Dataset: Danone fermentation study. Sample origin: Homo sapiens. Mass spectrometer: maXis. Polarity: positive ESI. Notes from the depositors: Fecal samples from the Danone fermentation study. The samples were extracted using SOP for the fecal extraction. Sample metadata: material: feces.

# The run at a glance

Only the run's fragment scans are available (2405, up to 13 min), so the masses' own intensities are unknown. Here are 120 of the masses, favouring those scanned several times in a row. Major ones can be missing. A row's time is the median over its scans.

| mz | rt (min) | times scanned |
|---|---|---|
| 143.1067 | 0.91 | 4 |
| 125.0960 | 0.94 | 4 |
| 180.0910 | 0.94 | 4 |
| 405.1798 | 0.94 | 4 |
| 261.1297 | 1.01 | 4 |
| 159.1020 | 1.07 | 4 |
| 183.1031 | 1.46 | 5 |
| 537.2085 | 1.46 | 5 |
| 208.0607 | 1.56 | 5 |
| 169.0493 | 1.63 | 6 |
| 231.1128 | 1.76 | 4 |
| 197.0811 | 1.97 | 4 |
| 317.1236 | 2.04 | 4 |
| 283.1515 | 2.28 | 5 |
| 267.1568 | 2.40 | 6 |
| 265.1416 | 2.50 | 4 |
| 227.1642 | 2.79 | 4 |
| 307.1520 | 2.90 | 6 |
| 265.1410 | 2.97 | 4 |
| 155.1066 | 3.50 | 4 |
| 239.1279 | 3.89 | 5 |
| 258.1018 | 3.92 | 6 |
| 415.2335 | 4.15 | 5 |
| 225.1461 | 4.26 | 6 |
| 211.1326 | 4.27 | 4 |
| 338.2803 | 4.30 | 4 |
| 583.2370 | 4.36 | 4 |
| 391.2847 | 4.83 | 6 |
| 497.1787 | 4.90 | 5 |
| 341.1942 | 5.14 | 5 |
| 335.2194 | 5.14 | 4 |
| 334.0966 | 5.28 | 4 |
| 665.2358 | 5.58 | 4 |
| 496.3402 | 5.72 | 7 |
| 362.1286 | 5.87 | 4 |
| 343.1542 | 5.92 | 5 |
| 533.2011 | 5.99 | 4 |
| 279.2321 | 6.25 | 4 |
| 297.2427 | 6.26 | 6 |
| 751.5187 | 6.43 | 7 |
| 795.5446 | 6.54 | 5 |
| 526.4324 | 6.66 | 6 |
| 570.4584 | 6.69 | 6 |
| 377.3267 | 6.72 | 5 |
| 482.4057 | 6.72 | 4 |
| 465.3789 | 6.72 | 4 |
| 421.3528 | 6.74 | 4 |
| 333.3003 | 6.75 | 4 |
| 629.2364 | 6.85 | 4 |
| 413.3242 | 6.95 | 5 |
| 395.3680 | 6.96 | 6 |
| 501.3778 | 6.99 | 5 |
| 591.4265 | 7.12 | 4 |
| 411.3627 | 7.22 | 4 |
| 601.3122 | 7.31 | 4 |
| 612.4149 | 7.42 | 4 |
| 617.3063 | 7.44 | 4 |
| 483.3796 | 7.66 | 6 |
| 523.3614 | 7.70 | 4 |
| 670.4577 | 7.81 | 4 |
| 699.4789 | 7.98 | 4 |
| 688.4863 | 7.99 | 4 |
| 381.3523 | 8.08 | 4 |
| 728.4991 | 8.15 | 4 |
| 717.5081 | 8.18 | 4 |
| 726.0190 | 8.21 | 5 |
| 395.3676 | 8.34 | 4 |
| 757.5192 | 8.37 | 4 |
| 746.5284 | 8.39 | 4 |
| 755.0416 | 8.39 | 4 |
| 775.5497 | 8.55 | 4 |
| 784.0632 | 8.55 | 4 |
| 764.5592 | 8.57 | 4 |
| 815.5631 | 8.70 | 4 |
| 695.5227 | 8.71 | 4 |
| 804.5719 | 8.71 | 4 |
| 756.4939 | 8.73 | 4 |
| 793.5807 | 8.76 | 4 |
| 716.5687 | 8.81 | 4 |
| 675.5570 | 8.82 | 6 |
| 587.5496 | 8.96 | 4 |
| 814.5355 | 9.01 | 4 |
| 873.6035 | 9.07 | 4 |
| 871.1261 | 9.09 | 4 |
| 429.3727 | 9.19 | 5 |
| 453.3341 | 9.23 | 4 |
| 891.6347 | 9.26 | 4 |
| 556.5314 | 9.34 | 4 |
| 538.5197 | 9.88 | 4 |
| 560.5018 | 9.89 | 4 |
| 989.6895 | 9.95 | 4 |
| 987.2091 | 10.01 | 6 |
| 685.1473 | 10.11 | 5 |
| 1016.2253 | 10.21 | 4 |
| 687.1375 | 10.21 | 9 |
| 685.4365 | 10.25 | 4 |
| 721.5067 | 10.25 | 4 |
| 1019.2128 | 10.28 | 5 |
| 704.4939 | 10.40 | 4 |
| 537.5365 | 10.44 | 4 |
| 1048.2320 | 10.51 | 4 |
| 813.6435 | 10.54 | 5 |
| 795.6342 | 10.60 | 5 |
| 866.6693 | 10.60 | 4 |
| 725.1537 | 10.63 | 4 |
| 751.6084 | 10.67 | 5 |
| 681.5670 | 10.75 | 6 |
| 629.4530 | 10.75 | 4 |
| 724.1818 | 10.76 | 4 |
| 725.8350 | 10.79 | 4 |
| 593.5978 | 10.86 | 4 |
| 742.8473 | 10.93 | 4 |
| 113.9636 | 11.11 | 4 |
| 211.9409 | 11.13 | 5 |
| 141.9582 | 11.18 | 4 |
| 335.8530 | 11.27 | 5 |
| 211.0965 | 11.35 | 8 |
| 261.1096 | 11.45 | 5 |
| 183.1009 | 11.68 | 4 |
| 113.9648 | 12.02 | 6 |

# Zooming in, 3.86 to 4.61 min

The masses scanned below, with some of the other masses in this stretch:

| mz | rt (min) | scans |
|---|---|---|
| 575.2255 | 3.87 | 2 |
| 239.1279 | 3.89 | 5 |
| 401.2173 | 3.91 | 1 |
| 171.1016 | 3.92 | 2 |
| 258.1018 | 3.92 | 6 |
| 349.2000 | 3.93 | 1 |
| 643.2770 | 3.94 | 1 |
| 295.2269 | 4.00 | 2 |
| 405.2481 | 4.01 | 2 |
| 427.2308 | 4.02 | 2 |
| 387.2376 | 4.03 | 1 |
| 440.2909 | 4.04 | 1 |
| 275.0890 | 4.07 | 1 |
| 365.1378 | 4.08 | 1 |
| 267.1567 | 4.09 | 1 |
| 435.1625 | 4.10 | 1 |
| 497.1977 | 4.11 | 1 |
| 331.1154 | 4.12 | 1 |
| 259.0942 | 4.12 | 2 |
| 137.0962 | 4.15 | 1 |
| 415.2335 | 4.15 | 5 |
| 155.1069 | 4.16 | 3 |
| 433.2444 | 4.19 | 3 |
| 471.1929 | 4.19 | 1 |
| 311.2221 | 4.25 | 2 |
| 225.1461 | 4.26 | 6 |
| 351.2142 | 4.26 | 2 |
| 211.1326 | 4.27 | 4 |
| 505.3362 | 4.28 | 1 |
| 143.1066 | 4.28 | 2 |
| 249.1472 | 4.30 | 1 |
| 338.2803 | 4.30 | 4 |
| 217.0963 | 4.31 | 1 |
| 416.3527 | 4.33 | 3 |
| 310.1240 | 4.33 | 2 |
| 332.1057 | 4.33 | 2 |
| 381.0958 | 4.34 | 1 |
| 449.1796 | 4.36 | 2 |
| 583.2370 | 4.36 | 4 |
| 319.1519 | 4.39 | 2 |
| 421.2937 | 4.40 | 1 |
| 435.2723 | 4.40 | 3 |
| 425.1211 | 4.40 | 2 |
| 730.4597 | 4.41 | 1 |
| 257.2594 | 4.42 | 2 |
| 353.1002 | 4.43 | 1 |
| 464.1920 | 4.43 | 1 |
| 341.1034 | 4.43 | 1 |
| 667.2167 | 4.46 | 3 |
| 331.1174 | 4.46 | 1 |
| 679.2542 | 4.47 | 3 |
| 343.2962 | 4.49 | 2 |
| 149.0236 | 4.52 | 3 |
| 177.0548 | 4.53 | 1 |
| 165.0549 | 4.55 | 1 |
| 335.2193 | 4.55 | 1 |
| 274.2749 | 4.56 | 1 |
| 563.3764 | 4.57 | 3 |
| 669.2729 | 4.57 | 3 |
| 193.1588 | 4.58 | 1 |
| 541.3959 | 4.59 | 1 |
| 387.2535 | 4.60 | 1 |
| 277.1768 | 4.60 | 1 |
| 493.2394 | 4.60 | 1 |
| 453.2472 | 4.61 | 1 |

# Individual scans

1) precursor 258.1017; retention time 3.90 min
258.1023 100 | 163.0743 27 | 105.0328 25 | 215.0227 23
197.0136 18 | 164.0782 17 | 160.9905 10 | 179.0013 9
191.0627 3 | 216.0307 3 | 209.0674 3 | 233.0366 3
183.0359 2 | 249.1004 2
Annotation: Likely calcium adduct ion: CaC10H20NO4+. Confidence 0.52.

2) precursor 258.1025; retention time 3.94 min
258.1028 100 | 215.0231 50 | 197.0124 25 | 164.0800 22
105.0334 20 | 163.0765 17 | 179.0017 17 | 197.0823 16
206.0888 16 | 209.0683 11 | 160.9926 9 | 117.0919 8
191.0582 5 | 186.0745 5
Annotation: Small ions: 117.0919 C6H13O2+.

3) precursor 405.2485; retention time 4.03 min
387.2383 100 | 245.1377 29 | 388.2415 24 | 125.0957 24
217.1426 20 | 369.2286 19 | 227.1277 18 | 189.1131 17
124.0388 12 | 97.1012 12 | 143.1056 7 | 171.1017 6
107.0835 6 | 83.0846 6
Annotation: Tentative composition C20H37O8+.
Peak formulas, by exact mass: m/z 387.2383 C20H35O7+ loss of H2O; m/z 369.2286 C20H33O6+ loss of 2 H2O; m/z 245.1377 C12H21O5+ loss of C8H16O3; m/z 227.1277 C12H19O4+ loss of C8H18O4; m/z 217.1426 C11H21O4+ loss of C9H16O4; m/z 189.1131 C9H17O4+; m/z 171.1017 C9H15O3+; m/z 125.0957 C8H13O+; m/z 97.1012 C7H13+; m/z 83.0846 C6H11+

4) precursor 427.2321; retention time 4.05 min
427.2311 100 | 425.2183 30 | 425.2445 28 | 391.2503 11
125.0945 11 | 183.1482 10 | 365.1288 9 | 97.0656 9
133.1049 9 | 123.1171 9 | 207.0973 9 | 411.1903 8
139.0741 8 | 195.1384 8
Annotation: The ion is C20H36NaO8+. Another ion of the same compound would help confirm this.

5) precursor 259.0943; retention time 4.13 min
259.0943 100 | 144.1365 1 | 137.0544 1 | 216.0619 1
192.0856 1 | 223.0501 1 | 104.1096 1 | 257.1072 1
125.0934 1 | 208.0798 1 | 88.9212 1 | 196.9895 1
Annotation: Tentative composition C13H16NaO4+. This scan alone may not settle the call.

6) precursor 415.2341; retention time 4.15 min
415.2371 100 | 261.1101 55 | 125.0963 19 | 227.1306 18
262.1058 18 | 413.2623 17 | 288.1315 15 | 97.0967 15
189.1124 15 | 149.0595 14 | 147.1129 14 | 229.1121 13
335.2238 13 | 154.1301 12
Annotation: Small ions: 147.1129 C6H15N2O2+, 125.0963 C8H13O+. Candidate ion formulas, none certain: C22H31N4O4+, score 0.11.

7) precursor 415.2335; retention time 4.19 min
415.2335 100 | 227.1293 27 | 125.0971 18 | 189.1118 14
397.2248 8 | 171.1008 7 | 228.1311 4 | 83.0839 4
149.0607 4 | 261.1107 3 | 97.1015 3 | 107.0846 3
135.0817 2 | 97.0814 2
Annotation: The ion is C21H35O8+. Another ion of the same compound would help confirm this.

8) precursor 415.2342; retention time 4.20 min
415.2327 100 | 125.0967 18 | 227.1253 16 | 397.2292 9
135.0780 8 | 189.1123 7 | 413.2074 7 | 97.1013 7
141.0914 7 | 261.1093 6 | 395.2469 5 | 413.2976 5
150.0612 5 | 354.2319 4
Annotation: Tentative composition C21H35O8+. This scan alone may not settle the call.

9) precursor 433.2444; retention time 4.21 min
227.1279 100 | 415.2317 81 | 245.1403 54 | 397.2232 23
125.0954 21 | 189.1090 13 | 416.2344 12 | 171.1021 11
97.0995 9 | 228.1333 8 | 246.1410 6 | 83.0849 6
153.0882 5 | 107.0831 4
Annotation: Tentative composition C21H37O9+.
Peak formulas, by exact mass: m/z 415.2317 C21H35O8+ loss of H2O; m/z 397.2232 C21H33O7+ loss of 2 H2O; m/z 227.1279 C12H19O4+; m/z 171.1021 C9H15O3+; m/z 125.0954 C8H13O+; m/z 83.0849 C6H11+

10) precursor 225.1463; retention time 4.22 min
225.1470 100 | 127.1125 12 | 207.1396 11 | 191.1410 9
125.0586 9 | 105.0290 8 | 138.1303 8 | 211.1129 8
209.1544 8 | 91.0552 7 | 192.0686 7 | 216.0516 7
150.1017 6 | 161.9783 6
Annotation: Tentative composition C11H22NaO3+.

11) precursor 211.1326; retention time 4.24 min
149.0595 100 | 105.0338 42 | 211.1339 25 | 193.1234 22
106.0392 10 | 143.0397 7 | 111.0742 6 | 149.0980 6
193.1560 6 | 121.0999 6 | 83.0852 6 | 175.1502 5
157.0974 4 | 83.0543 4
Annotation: Likely formula C12H18O3 ([M+H]+, ion C12H19O3+). This scan alone may not settle the call. Confidence 0.79.
Peak formulas, by exact mass: m/z 211.1339 C12H19O3+ precursor; m/z 149.0595 C9H9O2+; m/z 105.0338 C7H5O+; m/z 83.0852 C6H11+ loss of C6H8O3

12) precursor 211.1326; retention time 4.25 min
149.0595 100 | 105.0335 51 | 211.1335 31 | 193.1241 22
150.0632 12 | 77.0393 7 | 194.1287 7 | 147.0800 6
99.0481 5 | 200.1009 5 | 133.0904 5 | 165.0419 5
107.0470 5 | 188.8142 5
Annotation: Likely formula C12H18O3 ([M+H]+, ion C12H19O3+). This scan alone may not settle the call. Confidence 0.79.
Peak formulas, by exact mass: m/z 211.1335 C12H19O3+ precursor; m/z 149.0595 C9H9O2+; m/z 147.0800 C10H11O+; m/z 105.0335 C7H5O+; m/z 77.0393 C6H5+ loss of C6H14O3

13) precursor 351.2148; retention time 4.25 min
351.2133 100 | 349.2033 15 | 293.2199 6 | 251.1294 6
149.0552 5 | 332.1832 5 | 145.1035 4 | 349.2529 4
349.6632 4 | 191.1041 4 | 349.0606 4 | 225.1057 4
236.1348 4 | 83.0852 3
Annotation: Small ions: 83.0852 C6H11+.

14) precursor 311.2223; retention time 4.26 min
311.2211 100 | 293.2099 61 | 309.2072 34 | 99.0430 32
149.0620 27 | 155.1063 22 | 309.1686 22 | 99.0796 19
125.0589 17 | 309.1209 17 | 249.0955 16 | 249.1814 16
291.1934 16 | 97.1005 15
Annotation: Likely formula C18H30O4 ([M+H]+, ion C18H31O4+).

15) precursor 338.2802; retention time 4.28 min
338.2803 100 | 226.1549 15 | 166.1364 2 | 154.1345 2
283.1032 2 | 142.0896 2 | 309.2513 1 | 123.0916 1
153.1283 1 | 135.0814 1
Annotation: Tentative composition C19H36N3O2+. This scan alone may not settle the call. Confidence 0.73.
Peak formulas, by exact mass: m/z 338.2803 C19H36N3O2+ precursor; m/z 226.1549 C11H20N3O2+ loss of C8H16; m/z 154.1345 C8H16N3+ loss of C11H20O2; m/z 153.1283 C10H17O+ loss of C9H19N3O; m/z 135.0814 C9H11O+; m/z 123.0916 C7H11N2+

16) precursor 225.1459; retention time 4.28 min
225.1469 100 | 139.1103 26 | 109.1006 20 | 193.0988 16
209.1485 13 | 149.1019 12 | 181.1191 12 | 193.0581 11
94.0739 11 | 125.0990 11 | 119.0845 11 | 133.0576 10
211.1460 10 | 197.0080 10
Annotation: Not annotated.

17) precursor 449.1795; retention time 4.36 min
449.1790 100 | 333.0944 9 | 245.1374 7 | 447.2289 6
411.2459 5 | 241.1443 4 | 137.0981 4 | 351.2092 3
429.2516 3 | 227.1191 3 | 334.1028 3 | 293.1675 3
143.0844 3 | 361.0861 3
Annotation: Tentative composition C21H30NaO9+. This scan alone may not settle the call.

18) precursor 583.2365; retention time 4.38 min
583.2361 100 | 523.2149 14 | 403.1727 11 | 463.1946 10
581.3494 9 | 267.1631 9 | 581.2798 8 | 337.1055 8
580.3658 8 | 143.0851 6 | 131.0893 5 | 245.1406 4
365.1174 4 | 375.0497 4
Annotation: The ion is C26H40NaO13+. This scan alone may not settle the call.

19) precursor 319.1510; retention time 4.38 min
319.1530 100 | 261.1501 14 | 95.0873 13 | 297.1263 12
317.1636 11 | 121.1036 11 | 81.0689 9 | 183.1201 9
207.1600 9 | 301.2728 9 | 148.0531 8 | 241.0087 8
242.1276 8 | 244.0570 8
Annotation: Tentative composition C16H24NaO5+. This scan alone may not settle the call.

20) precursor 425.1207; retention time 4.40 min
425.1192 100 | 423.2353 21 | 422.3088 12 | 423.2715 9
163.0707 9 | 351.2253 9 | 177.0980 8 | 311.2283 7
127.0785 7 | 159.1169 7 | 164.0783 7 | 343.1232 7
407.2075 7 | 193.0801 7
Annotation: Tentative composition C21H22NaO8+. This scan alone may not settle the call.

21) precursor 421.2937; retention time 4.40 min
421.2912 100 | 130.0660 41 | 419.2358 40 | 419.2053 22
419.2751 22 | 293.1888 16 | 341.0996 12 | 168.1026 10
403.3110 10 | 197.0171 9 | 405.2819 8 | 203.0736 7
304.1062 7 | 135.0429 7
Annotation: Small ions: 168.1026 C9H14NO2+.

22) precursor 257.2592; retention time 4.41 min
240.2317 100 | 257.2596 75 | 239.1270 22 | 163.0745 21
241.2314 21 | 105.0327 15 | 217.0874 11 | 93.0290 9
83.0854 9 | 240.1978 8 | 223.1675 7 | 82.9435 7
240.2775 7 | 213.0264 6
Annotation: Likely formula C15H32N2O ([M+H]+, ion C15H33N2O+). Confidence 0.78.
Structure candidates for C15H32N2O [M+H]+, most likely first: N-(3-aminopropyl)dodecanamide, CCCCCCCCCCCC(=O)NCCCN, p=0.14; N-(6-aminohexyl)nonanamide, CCCCCCCCC(=O)NCCCCCCN (in silico), p=0.03; other, p=0.83
Peak formulas, by exact mass: m/z 257.2596 C15H33N2O+ precursor; m/z 240.2317 C15H30NO+ loss of NH3; m/z 83.0854 C6H11+ loss of C9H22N2O

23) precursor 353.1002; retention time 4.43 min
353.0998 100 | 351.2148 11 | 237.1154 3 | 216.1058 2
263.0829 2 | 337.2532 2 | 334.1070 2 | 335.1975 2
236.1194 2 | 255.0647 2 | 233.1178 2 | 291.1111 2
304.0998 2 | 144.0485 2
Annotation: Tentative composition C18H18NaO6+. This scan alone may not settle the call.

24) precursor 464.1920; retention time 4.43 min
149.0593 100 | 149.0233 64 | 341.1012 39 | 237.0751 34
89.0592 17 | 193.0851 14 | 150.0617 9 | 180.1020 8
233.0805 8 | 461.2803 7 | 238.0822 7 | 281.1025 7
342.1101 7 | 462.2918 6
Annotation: Likely formula C23H26O9 ([M+NH4]+, ion C23H30NO9+). This scan alone may not settle the call. Confidence 0.90.
Peak formulas, by exact mass: m/z 281.1025 C14H17O6+ loss of C9H13NO3; m/z 237.0751 C12H13O5+; m/z 233.0805 C13H13O4+; m/z 193.0851 C11H13O3+; m/z 180.1020 C10H14NO2+; m/z 149.0593 C9H9O2+; m/z 149.0233 C8H5O3+; m/z 89.0592 C4H9O2+

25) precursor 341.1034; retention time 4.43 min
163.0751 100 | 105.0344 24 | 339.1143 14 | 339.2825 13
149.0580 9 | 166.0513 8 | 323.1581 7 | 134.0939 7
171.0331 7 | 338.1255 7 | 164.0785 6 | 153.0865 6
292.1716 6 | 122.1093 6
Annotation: Tentative composition C19H17O6+. This scan alone may not settle the call. Confidence 0.85.
Peak formulas, by exact mass: m/z 163.0751 C10H11O2+ loss of C9H6O4; m/z 105.0344 C7H5O+

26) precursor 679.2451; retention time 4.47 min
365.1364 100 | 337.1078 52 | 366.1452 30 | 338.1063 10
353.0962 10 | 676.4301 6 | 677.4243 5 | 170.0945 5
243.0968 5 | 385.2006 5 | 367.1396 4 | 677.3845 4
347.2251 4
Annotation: Tentative composition C35H35N8O5S+. This scan alone may not settle the call. Confidence 0.69.
Structure candidates for C35H34N8O5S [M+H]+, most likely first: [C-]#[N+]C(=Cc1cc2c(s1)-c1ccc(N(C)CCOC(=O)NCc3ccc(COc4nc(N)nc5nc[nH]c45)cc3)cc1C2(C)C)C(=O)OC, p=0.13; COC(=O)C(C#N)=Cc1cc2c(s1)-c1ccc(N(C)CCOC(=O)NCc3ccc(COc4nc(N)nc5nc[nH]c45)cc3)cc1C2(C)C, p=0.07; other, p=0.80
Peak formulas, by exact mass: m/z 243.0968 C10H15N2O5+

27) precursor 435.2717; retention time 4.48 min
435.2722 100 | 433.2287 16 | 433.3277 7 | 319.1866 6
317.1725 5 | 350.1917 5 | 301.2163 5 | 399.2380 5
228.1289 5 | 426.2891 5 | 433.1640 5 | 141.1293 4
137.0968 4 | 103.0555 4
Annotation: Tentative composition C25H39O6+. This scan alone may not settle the call.

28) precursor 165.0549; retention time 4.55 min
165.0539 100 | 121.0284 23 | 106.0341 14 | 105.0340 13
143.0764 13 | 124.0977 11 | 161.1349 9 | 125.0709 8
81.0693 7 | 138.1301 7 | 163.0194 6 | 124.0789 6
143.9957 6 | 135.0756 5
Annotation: The ion is C9H9O3+.

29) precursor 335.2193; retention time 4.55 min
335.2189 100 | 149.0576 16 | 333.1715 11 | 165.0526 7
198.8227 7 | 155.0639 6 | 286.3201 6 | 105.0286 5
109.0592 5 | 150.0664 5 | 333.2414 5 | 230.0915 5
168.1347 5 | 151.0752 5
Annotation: Tentative composition C18H32NaO4+.

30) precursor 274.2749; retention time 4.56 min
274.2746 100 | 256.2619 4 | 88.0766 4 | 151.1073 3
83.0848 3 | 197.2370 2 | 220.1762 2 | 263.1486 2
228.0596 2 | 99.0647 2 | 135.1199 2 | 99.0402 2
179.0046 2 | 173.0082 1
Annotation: Tentative composition C16H36NO2+.

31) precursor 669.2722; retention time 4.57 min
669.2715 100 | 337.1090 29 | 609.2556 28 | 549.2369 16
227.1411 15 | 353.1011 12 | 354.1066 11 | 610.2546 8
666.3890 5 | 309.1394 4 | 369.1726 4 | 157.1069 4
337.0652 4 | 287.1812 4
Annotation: Tentative composition C30H46NaO15+. This scan alone may not settle the call. Confidence 0.81.
Peak formulas, by exact mass: m/z 669.2715 C30H46NaO15+ precursor; m/z 609.2556 C30H41O13+; m/z 337.1090 C11H22NaO10+; m/z 227.1411 C14H20NaO+

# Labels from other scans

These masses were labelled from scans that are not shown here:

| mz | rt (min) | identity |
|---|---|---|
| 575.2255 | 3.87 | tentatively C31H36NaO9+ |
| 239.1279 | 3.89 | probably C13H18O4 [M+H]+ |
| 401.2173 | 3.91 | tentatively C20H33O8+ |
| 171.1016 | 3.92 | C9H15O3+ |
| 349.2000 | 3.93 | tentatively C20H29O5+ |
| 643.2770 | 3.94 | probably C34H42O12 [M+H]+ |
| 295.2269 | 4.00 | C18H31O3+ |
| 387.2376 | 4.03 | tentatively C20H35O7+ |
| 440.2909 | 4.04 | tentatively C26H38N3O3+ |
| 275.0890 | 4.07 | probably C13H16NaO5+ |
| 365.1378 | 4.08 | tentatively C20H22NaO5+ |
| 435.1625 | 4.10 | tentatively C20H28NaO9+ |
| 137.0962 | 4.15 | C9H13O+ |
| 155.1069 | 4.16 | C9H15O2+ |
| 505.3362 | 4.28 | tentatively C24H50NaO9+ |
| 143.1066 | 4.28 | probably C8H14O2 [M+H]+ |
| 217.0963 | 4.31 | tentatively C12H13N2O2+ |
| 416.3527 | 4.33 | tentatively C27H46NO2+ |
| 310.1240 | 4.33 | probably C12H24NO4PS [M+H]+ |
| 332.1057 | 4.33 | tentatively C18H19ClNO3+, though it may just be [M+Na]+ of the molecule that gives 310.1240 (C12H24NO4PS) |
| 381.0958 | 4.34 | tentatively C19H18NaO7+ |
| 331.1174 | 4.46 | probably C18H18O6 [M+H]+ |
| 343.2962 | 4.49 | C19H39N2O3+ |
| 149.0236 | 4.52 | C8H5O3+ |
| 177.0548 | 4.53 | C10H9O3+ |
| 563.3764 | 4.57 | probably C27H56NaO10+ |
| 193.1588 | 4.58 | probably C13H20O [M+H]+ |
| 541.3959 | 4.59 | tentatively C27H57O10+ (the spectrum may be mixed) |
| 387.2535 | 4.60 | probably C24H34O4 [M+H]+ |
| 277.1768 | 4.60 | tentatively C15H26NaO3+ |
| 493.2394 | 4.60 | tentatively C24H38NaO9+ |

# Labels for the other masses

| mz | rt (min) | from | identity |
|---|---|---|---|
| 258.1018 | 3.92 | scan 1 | probably a calcium adduct ion |
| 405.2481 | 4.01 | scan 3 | tentatively C20H37O8+ |
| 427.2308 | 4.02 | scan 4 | probably C20H36NaO8+ |
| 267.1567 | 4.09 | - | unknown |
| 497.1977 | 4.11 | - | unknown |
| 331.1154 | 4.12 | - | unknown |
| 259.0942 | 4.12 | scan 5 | tentatively C13H16NaO4+ |
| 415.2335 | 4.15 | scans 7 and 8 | probably C21H35O8+ |
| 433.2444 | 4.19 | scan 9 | tentatively C21H37O9+ |
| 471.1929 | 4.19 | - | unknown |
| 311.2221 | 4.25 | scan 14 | probably C18H30O4 [M+H]+ |
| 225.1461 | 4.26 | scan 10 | tentatively C11H22NaO3+ |
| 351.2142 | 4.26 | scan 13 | unknown |
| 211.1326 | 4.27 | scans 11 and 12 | probably C12H18O3 [M+H]+ |
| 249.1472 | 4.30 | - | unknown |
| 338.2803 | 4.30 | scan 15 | tentatively C19H36N3O2+ |
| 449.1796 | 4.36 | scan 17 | tentatively C21H30NaO9+ |
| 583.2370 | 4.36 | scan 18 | probably C26H40NaO13+ |
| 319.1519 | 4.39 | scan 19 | tentatively C16H24NaO5+ |
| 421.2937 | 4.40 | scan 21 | unknown |
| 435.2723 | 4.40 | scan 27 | tentatively C25H39O6+ |
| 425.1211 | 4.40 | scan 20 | tentatively C21H22NaO8+ |
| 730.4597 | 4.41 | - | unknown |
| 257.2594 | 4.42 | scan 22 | probably C15H32N2O [M+H]+ |
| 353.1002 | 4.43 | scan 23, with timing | probably [M+Na]+ of the molecule that gives 331.1174 (C18H18O6) |
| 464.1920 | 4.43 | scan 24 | probably C23H26O9 [M+NH4]+ |
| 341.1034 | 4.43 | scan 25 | tentatively C19H17O6+ |
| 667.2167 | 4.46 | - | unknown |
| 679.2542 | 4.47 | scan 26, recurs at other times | tentatively C35H35N8O5S+ (perhaps background, or a peak's tail) |
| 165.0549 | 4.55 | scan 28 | probably C9H9O3+ |
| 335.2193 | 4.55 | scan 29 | tentatively C18H32NaO4+ |
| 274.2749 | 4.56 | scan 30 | tentatively C16H36NO2+ |
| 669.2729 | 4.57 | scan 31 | tentatively C30H46NaO15+ |
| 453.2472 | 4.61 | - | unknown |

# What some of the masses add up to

- At 4.46 min, 2 masses probably come from one molecule, C18H18O6: 331.1174 [M+H]+ and 353.1002 [M+Na]+.